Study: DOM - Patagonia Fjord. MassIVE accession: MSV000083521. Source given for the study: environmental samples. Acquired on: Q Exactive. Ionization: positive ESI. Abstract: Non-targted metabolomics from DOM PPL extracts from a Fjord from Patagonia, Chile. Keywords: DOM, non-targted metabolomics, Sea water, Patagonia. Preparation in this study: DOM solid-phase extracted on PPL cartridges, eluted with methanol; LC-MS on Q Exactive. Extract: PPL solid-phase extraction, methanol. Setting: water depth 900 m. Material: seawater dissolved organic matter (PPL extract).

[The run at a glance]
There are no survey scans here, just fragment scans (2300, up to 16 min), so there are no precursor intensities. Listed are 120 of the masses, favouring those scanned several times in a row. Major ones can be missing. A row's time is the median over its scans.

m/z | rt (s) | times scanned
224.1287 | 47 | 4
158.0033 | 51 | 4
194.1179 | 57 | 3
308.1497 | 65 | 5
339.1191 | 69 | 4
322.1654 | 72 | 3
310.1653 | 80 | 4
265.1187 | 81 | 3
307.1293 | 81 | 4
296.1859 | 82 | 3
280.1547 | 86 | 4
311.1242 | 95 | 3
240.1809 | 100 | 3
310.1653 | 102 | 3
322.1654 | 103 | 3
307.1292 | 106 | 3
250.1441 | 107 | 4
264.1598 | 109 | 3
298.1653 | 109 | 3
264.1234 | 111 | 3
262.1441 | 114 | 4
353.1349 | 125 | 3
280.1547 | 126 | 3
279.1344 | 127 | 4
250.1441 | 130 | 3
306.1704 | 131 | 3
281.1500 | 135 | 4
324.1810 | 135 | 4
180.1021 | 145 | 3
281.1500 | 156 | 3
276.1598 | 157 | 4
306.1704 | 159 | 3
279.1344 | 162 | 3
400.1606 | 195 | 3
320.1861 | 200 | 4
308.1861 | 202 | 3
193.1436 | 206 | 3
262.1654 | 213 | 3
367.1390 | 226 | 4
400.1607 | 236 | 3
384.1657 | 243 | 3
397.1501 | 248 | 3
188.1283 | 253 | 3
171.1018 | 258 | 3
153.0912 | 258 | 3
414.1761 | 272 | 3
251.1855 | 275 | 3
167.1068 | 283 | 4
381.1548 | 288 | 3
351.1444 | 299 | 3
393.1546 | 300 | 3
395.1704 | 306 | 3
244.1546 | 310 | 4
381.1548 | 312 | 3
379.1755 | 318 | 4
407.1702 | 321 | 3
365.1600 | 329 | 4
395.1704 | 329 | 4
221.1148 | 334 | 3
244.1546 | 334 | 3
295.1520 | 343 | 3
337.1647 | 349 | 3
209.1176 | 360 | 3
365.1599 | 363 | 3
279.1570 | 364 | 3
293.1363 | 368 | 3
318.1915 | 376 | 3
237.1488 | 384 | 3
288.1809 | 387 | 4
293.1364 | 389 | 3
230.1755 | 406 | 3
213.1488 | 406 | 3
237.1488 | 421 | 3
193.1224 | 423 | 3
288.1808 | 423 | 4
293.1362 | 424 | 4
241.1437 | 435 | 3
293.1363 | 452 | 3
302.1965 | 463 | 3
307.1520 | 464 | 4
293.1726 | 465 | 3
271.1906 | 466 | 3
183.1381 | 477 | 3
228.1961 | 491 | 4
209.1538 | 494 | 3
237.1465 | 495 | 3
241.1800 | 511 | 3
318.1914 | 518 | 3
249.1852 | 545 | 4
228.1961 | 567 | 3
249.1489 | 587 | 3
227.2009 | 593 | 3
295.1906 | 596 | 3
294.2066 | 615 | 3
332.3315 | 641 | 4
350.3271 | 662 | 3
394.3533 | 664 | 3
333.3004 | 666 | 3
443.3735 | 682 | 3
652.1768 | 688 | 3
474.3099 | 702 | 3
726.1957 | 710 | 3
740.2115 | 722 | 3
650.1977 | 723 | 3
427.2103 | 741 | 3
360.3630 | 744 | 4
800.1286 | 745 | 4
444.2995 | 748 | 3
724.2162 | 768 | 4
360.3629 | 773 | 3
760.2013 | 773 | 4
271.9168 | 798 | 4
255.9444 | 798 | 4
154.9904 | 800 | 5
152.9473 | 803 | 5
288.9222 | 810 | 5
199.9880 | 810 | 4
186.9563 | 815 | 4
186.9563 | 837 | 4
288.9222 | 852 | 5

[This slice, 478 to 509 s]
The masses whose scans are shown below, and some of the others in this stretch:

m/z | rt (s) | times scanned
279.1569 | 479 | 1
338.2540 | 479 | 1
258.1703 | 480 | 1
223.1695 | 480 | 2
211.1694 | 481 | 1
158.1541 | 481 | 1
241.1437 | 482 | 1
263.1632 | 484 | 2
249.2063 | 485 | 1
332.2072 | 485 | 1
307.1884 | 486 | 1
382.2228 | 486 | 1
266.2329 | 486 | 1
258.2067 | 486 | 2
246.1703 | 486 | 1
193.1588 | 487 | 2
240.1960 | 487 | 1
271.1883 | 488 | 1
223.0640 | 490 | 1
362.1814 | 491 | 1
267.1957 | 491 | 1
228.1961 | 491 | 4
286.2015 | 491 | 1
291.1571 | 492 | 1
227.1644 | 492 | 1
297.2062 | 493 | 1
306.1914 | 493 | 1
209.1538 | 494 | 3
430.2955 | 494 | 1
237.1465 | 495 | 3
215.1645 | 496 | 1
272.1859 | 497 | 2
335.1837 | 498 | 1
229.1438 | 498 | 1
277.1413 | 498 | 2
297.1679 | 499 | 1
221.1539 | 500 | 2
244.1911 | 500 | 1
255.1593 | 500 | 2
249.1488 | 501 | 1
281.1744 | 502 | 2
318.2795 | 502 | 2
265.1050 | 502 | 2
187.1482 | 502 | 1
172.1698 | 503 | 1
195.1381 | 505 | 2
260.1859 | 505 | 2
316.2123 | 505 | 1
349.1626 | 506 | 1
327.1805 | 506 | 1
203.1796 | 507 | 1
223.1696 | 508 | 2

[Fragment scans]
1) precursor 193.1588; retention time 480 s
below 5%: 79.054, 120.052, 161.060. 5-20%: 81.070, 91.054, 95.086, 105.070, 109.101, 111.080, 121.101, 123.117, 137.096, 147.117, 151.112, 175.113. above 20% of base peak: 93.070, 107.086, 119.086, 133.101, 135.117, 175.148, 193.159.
Ion formula C13H21O+; adduct and structure open. Possibly formed in the source. Confidence 1.00.
Peak formulas, by exact mass: 193.159: C13H21O+ precursor | 175.148: C13H19+ | 151.112: C10H15O+ | 147.117: C11H15+ | 137.096: C9H13O+ | 135.117: C10H15+ | 133.101: C10H13+ | 123.117: C9H15+ | 119.086: C9H11+ | 111.080: C7H11O+ | 109.101: C8H13+ | 107.086: C8H11+ | 105.070: C8H9+ | 95.086: C7H11+ | 93.070: C7H9+ | 91.054: C7H7+ | 81.070: C6H9+ | 79.054: C6H7+

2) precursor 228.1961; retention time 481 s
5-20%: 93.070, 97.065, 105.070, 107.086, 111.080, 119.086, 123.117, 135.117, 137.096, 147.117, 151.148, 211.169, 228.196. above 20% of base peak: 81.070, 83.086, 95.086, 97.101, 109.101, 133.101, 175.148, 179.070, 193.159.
Ion formula C13H26NO2+; adduct and structure open. Confidence 1.00.
Peak formulas, by exact mass: 228.196: C13H26NO2+ precursor | 211.169: C13H23O2+ | 193.159: C13H21O+ | 175.148: C13H19+ | 151.148: C11H19+ | 147.117: C11H15+ | 135.117: C10H15+ | 133.101: C10H13+ | 123.117: C9H15+ | 119.086: C9H11+ | 111.080: C7H11O+ | 109.101: C8H13+ | 107.086: C8H11+ | 105.070: C8H9+ | 97.101: C7H13+ | 97.065: C6H9O+ | 95.086: C7H11+ | 93.070: C7H9+ | 83.086: C6H11+ | 81.070: C6H9+

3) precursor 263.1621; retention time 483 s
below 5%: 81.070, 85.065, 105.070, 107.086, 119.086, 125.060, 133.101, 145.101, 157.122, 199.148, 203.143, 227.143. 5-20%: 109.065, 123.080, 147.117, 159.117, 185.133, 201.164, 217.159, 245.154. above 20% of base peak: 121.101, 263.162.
Tentative composition C14H24NaO3+. The call may need more than this one scan. Confidence 0.55.
Peak formulas, by exact mass: 263.162: C14H24NaO3+ precursor | 203.143: C14H19O+ | 185.133: C14H17+ | 159.117: C12H15+ | 157.122: C9H17O2+ | 147.117: C11H15+ | 145.101: C11H13+ | 133.101: C10H13+ | 125.060: C7H9O2+ | 119.086: C9H11+ | 109.065: C7H9O+ | 107.086: C8H11+ | 105.070: C8H9+ | 85.065: C5H9O+ | 81.070: C6H9+

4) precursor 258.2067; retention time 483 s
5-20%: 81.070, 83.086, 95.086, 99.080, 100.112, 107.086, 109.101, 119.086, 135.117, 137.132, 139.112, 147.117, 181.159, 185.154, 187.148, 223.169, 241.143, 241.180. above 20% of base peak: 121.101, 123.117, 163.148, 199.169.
Ion formula C14H28NO3+; adduct and structure open. Confidence 1.00.
Peak formulas, by exact mass: 241.180: C14H25O3+ | 223.169: C14H23O2+ | 199.169: C12H23O2+ | 187.148: C14H19+ | 185.154: C11H21O2+ | 181.159: C12H21O+ | 163.148: C12H19+ | 147.117: C11H15+ | 139.112: C9H15O+ | 137.132: C10H17+ | 135.117: C10H15+ | 123.117: C9H15+ | 119.086: C9H11+ | 109.101: C8H13+ | 107.086: C8H11+ | 99.080: C6H11O+ | 95.086: C7H11+ | 83.086: C6H11+ | 81.070: C6H9+

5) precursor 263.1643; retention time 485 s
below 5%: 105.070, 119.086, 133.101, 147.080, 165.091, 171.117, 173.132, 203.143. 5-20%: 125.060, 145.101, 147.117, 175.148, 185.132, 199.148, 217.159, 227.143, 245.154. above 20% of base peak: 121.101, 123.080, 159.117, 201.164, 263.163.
Ion formula C16H23O3+; adduct and structure open. Confidence 1.00.
Peak formulas, by exact mass: 263.163: C16H23O3+ precursor | 245.154: C16H21O2+ | 227.143: C16H19O+ | 217.159: C15H21O+ | 201.164: C15H21+ | 199.148: C15H19+ | 185.132: C14H17+ | 175.148: C13H19+ | 159.117: C12H15+ | 147.117: C11H15+ | 145.101: C11H13+ | 125.060: C7H9O2+ | 105.070: C8H9+

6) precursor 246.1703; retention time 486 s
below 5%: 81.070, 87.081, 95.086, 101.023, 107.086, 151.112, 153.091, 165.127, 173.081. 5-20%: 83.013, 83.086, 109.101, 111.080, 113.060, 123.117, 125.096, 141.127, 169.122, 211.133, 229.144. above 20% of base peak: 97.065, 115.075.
Ion formula C12H24NO4+; adduct and structure open. Confidence 1.00.
Peak formulas, by exact mass: 229.144: C12H21O4+ | 211.133: C12H19O3+ | 173.081: C8H13O4+ | 169.122: C10H17O2+ | 141.127: C9H17O+ | 125.096: C8H13O+ | 123.117: C9H15+ | 115.075: C6H11O2+ | 113.060: C6H9O2+ | 111.080: C7H11O+ | 109.101: C8H13+ | 97.065: C6H9O+ | 83.086: C6H11+ | 83.013: C4H3O2+

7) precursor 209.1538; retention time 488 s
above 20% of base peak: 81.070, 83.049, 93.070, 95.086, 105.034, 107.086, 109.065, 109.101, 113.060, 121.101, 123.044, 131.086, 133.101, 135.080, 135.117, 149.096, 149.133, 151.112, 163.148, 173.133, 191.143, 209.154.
Ion formula C13H21O2+; adduct and structure open. Confidence 1.00.
Peak formulas, by exact mass: 209.154: C13H21O2+ precursor | 191.143: C13H19O+ | 173.133: C13H17+ | 163.148: C12H19+ | 151.112: C10H15O+ | 149.133: C11H17+ | 149.096: C10H13O+ | 135.117: C10H15+ | 135.080: C9H11O+ | 133.101: C10H13+ | 131.086: C10H11+ | 123.044: C7H7O2+ | 113.060: C6H9O2+ | 109.101: C8H13+ | 109.065: C7H9O+ | 107.086: C8H11+ | 105.034: C7H5O+ | 95.086: C7H11+ | 93.070: C7H9+ | 83.049: C5H7O+ | 81.070: C6H9+

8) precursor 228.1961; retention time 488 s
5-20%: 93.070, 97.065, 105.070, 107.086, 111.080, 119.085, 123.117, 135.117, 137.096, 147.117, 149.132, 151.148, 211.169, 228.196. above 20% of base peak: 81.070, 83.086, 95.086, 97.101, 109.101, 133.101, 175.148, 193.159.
Ion formula C13H26NO2+; adduct and structure open. Confidence 1.00. Likely class: Fatty Acyls.
Peak formulas, by exact mass: 228.196: C13H26NO2+ precursor | 211.169: C13H23O2+ | 193.159: C13H21O+ | 175.148: C13H19+ | 151.148: C11H19+ | 149.132: C11H17+ | 147.117: C11H15+ | 135.117: C10H15+ | 133.101: C10H13+ | 123.117: C9H15+ | 119.085: C9H11+ | 111.080: C7H11O+ | 109.101: C8H13+ | 107.086: C8H11+ | 105.070: C8H9+ | 97.101: C7H13+ | 97.065: C6H9O+ | 95.086: C7H11+ | 93.070: C7H9+ | 83.086: C6H11+ | 81.070: C6H9+

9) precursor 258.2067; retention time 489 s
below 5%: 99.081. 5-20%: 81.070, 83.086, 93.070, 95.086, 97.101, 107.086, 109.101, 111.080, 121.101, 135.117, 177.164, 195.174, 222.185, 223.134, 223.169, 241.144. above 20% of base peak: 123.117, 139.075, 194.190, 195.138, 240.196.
Ion formula C14H28NO3+; adduct and structure open. Confidence 1.00.
Peak formulas, by exact mass: 240.196: C14H26NO2+ | 223.169: C14H23O2+ | 222.185: C14H24NO+ | 195.174: C13H23O+ | 195.138: C12H19O2+ | 194.190: C13H24N+ | 177.164: C13H21+ | 139.075: C8H11O2+ | 135.117: C10H15+ | 123.117: C9H15+ | 111.080: C7H11O+ | 109.101: C8H13+ | 107.086: C8H11+ | 99.081: C6H11O+ | 97.101: C7H13+ | 95.086: C7H11+ | 93.070: C7H9+ | 83.086: C6H11+ | 81.070: C6H9+

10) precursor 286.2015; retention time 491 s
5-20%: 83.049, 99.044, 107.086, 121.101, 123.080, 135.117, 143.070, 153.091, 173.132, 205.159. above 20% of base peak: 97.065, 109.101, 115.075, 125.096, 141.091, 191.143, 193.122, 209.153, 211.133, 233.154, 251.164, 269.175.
Likely formula C15H24O4 ([M+NH4]+, ion C15H28NO4+). Confidence 0.99.
Peak formulas, by exact mass: 269.175: C15H25O4+ | 251.164: C15H23O3+ | 233.154: C15H21O2+ | 211.133: C12H19O3+ | 209.153: C13H21O2+ | 205.159: C14H21O+ | 193.122: C12H17O2+ | 191.143: C13H19O+ | 173.132: C13H17+ | 153.091: C9H13O2+ | 143.070: C7H11O3+ | 141.091: C8H13O2+ | 135.117: C10H15+ | 125.096: C8H13O+ | 115.075: C6H11O2+ | 109.101: C8H13+ | 107.086: C8H11+ | 99.044: C5H7O2+ | 97.065: C6H9O+ | 83.049: C5H7O+

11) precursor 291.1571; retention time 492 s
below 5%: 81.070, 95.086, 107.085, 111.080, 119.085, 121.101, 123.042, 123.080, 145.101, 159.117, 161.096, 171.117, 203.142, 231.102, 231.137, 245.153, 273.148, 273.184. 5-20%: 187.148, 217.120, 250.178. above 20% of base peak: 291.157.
Appears at about the same time as scan 10, and together they fit one molecule, C15H24O4, as [M+NH4]+ there and [M+Na]+ here. So this ion is probably C15H24NaO4+.
Peak formulas, by exact mass: 291.157: C15H24NaO4+ precursor | 231.137: C15H19O2+ | 217.120: C12H18NaO2+ | 203.142: C14H19O+ | 187.148: C14H19+ | 171.117: C13H15+ | 161.096: C11H13O+ | 159.117: C12H15+ | 145.101: C11H13+ | 123.042: C5H8NaO2+ | 119.085: C9H11+ | 111.080: C7H11O+ | 107.085: C8H11+ | 95.086: C7H11+ | 81.070: C6H9+

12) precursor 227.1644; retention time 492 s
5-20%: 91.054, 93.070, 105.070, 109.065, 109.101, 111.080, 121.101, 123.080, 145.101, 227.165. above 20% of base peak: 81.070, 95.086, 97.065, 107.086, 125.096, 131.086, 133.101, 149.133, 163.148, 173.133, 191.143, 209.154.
Ion formula C13H23O3+; adduct and structure open. Confidence 1.00.
Peak formulas, by exact mass: 227.165: C13H23O3+ precursor | 209.154: C13H21O2+ | 191.143: C13H19O+ | 173.133: C13H17+ | 163.148: C12H19+ | 149.133: C11H17+ | 145.101: C11H13+ | 133.101: C10H13+ | 131.086: C10H11+ | 125.096: C8H13O+ | 111.080: C7H11O+ | 109.101: C8H13+ | 109.065: C7H9O+ | 107.086: C8H11+ | 105.070: C8H9+ | 97.065: C6H9O+ | 95.086: C7H11+ | 93.070: C7H9+ | 91.054: C7H7+ | 81.070: C6H9+

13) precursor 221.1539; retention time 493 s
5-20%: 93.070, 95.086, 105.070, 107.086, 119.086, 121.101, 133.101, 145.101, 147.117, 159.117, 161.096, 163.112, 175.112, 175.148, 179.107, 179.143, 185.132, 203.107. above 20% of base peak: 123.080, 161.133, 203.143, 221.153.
Ion formula C14H21O2+; adduct and structure open. Confidence 1.00.
Peak formulas, by exact mass: 221.153: C14H21O2+ precursor | 203.143: C14H19O+ | 185.132: C14H17+ | 179.143: C12H19O+ | 179.107: C11H15O2+ | 175.148: C13H19+ | 175.112: C12H15O+ | 163.112: C11H15O+ | 161.133: C12H17+ | 161.096: C11H13O+ | 159.117: C12H15+ | 147.117: C11H15+ | 145.101: C11H13+ | 133.101: C10H13+ | 119.086: C9H11+ | 107.086: C8H11+ | 105.070: C8H9+ | 95.086: C7H11+ | 93.070: C7H9+

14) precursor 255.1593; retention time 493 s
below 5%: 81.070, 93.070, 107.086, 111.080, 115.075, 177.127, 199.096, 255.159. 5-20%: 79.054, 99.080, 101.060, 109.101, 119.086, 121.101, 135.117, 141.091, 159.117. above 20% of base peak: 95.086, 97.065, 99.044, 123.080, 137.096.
Ion formula C14H23O4+; adduct and structure open. Confidence 0.99.
Peak formulas, by exact mass: 255.159: C14H23O4+ precursor | 159.117: C12H15+ | 141.091: C8H13O2+ | 137.096: C9H13O+ | 135.117: C10H15+ | 119.086: C9H11+ | 109.101: C8H13+ | 107.086: C8H11+ | 101.060: C5H9O2+ | 99.080: C6H11O+ | 99.044: C5H7O2+ | 97.065: C6H9O+ | 95.086: C7H11+ | 93.070: C7H9+ | 79.054: C6H7+

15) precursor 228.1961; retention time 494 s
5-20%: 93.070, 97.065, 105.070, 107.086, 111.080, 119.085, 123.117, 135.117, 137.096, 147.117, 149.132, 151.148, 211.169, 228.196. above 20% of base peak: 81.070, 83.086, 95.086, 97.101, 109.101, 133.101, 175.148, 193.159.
Ion formula C13H26NO2+; adduct and structure open. Confidence 1.00. Likely class: Fatty Acyls.
Peak formulas, by exact mass: 228.196: C13H26NO2+ precursor | 211.169: C13H23O2+ | 193.159: C13H21O+ | 175.148: C13H19+ | 151.148: C11H19+ | 149.132: C11H17+ | 147.117: C11H15+ | 135.117: C10H15+ | 133.101: C10H13+ | 123.117: C9H15+ | 119.085: C9H11+ | 111.080: C7H11O+ | 109.101: C8H13+ | 107.086: C8H11+ | 105.070: C8H9+ | 97.101: C7H13+ | 97.065: C6H9O+ | 95.086: C7H11+ | 93.070: C7H9+ | 83.086: C6H11+ | 81.070: C6H9+

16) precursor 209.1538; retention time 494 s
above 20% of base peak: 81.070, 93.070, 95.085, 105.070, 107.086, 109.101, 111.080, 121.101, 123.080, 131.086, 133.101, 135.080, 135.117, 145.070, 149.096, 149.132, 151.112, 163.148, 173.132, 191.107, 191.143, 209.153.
Ion formula C13H21O2+; adduct and structure open. Confidence 1.00.
Peak formulas, by exact mass: 209.153: C13H21O2+ precursor | 191.143: C13H19O+ | 173.132: C13H17+ | 163.148: C12H19+ | 151.112: C10H15O+ | 149.132: C11H17+ | 149.096: C10H13O+ | 135.117: C10H15+ | 135.080: C9H11O+ | 133.101: C10H13+ | 131.086: C10H11+ | 111.080: C7H11O+ | 109.101: C8H13+ | 107.086: C8H11+ | 105.070: C8H9+ | 95.085: C7H11+ | 93.070: C7H9+ | 81.070: C6H9+

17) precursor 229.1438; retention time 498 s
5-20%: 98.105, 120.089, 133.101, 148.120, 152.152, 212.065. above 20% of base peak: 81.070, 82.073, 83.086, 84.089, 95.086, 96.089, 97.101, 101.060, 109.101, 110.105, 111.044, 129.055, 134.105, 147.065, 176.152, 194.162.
Tentative composition C12H21O4+. Confidence 0.59.
Peak formulas, by exact mass: 147.065: C6H11O4+ | 133.101: C10H13+ | 129.055: C6H9O3+ | 111.044: C6H7O2+ | 109.101: C8H13+ | 101.060: C5H9O2+ | 97.101: C7H13+ | 95.086: C7H11+ | 83.086: C6H11+ | 81.070: C6H9+

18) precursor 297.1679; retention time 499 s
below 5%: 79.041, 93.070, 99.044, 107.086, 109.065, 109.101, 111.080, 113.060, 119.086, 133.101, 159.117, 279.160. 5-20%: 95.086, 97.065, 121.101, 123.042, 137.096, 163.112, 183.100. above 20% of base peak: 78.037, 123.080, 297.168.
Tentative composition C14H26NaO5+. The call may need more than this one scan. Confidence 0.66.
Peak formulas, by exact mass: 297.168: C14H26NaO5+ precursor | 183.100: C8H16NaO3+ | 163.112: C11H15O+ | 159.117: C12H15+ | 137.096: C9H13O+ | 133.101: C10H13+ | 123.042: C5H8NaO2+ | 119.086: C9H11+ | 113.060: C6H9O2+ | 111.080: C7H11O+ | 109.101: C8H13+ | 109.065: C7H9O+ | 107.086: C8H11+ | 99.044: C5H7O2+ | 97.065: C6H9O+ | 95.086: C7H11+ | 93.070: C7H9+

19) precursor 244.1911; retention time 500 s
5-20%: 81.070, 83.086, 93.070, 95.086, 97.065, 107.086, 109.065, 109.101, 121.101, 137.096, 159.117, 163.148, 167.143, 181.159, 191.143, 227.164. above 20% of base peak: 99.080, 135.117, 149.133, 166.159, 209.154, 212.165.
Ion formula C13H26NO3+; adduct and structure open. Confidence 1.00.
Peak formulas, by exact mass: 227.164: C13H23O3+ | 212.165: C12H22NO2+ | 209.154: C13H21O2+ | 191.143: C13H19O+ | 181.159: C12H21O+ | 167.143: C11H19O+ | 166.159: C11H20N+ | 163.148: C12H19+ | 159.117: C12H15+ | 149.133: C11H17+ | 135.117: C10H15+ | 109.101: C8H13+ | 109.065: C7H9O+ | 107.086: C8H11+ | 99.080: C6H11O+ | 97.065: C6H9O+ | 95.086: C7H11+ | 93.070: C7H9+ | 83.086: C6H11+ | 81.070: C6H9+

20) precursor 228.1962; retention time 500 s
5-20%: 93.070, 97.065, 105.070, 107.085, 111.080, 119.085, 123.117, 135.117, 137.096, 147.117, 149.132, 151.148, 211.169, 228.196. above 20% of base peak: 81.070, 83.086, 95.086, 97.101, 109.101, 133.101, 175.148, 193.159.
Ion formula C13H26NO2+; adduct and structure open. Confidence 1.00.
Peak formulas, by exact mass: 228.196: C13H26NO2+ precursor | 211.169: C13H23O2+ | 193.159: C13H21O+ | 175.148: C13H19+ | 151.148: C11H19+ | 149.132: C11H17+ | 147.117: C11H15+ | 135.117: C10H15+ | 133.101: C10H13+ | 123.117: C9H15+ | 119.085: C9H11+ | 111.080: C7H11O+ | 109.101: C8H13+ | 107.085: C8H11+ | 105.070: C8H9+ | 97.101: C7H13+ | 97.065: C6H9O+ | 95.086: C7H11+ | 93.070: C7H9+ | 83.086: C6H11+ | 81.070: C6H9+

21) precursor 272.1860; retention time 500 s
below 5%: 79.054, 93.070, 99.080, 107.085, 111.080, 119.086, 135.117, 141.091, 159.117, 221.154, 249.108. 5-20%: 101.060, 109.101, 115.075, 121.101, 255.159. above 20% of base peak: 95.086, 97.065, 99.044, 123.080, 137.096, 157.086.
Ion formula C14H26NO4+; adduct and structure open. Confidence 1.00.
Peak formulas, by exact mass: 255.159: C14H23O4+ | 159.117: C12H15+ | 157.086: C8H13O3+ | 141.091: C8H13O2+ | 137.096: C9H13O+ | 119.086: C9H11+ | 115.075: C6H11O2+ | 109.101: C8H13+ | 101.060: C5H9O2+ | 99.080: C6H11O+ | 99.044: C5H7O2+ | 97.065: C6H9O+ | 95.086: C7H11+

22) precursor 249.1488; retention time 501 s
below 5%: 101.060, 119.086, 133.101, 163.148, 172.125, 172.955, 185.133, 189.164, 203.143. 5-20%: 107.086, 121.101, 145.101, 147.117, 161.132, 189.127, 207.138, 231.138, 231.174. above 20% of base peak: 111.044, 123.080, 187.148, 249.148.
Ion formula C15H21O3+; adduct and structure open. Confidence 1.00.
Peak formulas, by exact mass: 249.148: C15H21O3+ precursor | 231.138: C15H19O2+ | 207.138: C13H19O2+ | 189.127: C13H17O+ | 187.148: C14H19+ | 185.133: C14H17+ | 161.132: C12H17+ | 147.117: C11H15+ | 145.101: C11H13+ | 133.101: C10H13+ | 111.044: C6H7O2+ | 107.086: C8H11+ | 101.060: C5H9O2+

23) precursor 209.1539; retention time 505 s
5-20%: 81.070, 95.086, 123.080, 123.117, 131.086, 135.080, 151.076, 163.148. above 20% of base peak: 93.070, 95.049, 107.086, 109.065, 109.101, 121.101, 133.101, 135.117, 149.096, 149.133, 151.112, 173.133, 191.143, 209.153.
Ion formula C13H21O2+; adduct and structure open. Confidence 1.00.
Peak formulas, by exact mass: 209.153: C13H21O2+ precursor | 191.143: C13H19O+ | 173.133: C13H17+ | 163.148: C12H19+ | 151.112: C10H15O+ | 151.076: C9H11O2+ | 149.133: C11H17+ | 149.096: C10H13O+ | 135.117: C10H15+ | 135.080: C9H11O+ | 133.101: C10H13+ | 131.086: C10H11+ | 123.117: C9H15+ | 109.101: C8H13+ | 109.065: C7H9O+ | 107.086: C8H11+ | 95.086: C7H11+ | 95.049: C6H7O+ | 93.070: C7H9+ | 81.070: C6H9+

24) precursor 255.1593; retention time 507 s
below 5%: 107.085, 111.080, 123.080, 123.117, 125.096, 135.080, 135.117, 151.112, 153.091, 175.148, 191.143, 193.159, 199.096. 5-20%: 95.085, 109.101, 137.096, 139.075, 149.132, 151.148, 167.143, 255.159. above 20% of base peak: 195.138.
Ion formula C14H23O4+; adduct and structure open. Confidence 0.99.
Peak formulas, by exact mass: 255.159: C14H23O4+ precursor | 195.138: C12H19O2+ | 191.143: C13H19O+ | 167.143: C11H19O+ | 151.148: C11H19+ | 149.132: C11H17+ | 139.075: C8H11O2+ | 137.096: C9H13O+ | 125.096: C8H13O+ | 109.101: C8H13+ | 95.085: C7H11+

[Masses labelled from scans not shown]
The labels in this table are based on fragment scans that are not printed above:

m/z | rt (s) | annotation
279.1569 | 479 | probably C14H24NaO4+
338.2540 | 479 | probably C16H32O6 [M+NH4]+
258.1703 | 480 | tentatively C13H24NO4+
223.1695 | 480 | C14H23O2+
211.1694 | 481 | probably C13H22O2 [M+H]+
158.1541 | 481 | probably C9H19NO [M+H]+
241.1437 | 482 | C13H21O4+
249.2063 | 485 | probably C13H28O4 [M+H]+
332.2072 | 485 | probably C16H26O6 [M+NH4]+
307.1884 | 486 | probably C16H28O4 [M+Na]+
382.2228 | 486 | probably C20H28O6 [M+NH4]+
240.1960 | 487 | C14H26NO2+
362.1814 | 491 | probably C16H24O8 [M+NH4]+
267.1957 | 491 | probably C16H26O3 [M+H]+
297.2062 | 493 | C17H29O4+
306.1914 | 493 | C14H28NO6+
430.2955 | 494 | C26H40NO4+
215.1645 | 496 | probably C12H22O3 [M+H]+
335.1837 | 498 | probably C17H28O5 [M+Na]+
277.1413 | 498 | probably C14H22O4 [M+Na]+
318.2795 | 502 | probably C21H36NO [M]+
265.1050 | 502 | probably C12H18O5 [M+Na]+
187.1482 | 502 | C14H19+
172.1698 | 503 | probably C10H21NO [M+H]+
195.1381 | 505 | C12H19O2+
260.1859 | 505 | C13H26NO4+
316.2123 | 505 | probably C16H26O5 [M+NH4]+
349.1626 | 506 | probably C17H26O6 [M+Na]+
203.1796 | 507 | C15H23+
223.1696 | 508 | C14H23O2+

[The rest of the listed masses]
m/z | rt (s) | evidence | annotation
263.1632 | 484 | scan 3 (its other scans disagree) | tentatively C14H24NaO3+
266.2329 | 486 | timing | probably [M+NH4]+ of the molecule that gives 249.2063 (C13H28O4)
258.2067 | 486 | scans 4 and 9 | C14H28NO3+
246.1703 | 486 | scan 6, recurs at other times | C12H24NO4+ (perhaps background, or a peak's tail)
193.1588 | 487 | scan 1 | C13H21O+
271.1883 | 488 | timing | probably [M+Na]+ of the molecule that gives 249.2063 (C13H28O4)
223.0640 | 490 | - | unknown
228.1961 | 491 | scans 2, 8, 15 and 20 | C13H26NO2+
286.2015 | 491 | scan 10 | probably C15H24O4 [M+NH4]+
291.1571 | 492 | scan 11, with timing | probably [M+Na]+ of the molecule that gives 286.2015 (C15H24O4)
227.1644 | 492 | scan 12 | C13H23O3+
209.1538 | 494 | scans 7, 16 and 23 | C13H21O2+
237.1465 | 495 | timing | probably [M+Na]+ of the molecule that gives 215.1645 (C12H22O3)
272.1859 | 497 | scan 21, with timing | probably [M+NH4]+ of the molecule that gives 277.1413 (C14H22O4)
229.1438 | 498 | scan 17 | tentatively C12H21O4+
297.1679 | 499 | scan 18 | tentatively C14H26NaO5+
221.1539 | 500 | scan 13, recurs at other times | C14H21O2+ (perhaps background, or a peak's tail)
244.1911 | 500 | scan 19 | C13H26NO3+
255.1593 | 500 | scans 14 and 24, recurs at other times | C14H23O4+ (perhaps background, or a peak's tail)
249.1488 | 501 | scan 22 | C15H21O3+
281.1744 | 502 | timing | probably [M+H-H2O]+ of the molecule that gives 316.2123 (C16H26O5)
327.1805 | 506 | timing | probably [M+H]+ of the molecule that gives 349.1626 (C17H26O6)

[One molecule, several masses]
- At 485 s, 3 masses probably come from one molecule, C13H28O4: 249.2063 [M+H]+, 271.1883 [M+Na]+ and 266.2329 [M+NH4]+.
- At 491 s, 2 masses probably come from one molecule, C15H24O4: 286.2015 [M+NH4]+ and 291.1571 [M+Na]+.
- At 496 s, 2 masses probably come from one molecule, C12H22O3: 215.1645 [M+H]+ and 237.1465 [M+Na]+.
- At 498 s, 2 masses probably come from one molecule, C14H22O4: 277.1413 [M+Na]+ and 272.1859 [M+NH4]+.
- At 505 s, 2 masses probably come from one molecule, C16H26O5: 316.2123 [M+NH4]+ and 281.1744 [M+H-H2O]+.
- At 506 s, 2 masses probably come from one molecule, C17H26O6: 349.1626 [M+Na]+ and 327.1805 [M+H]+.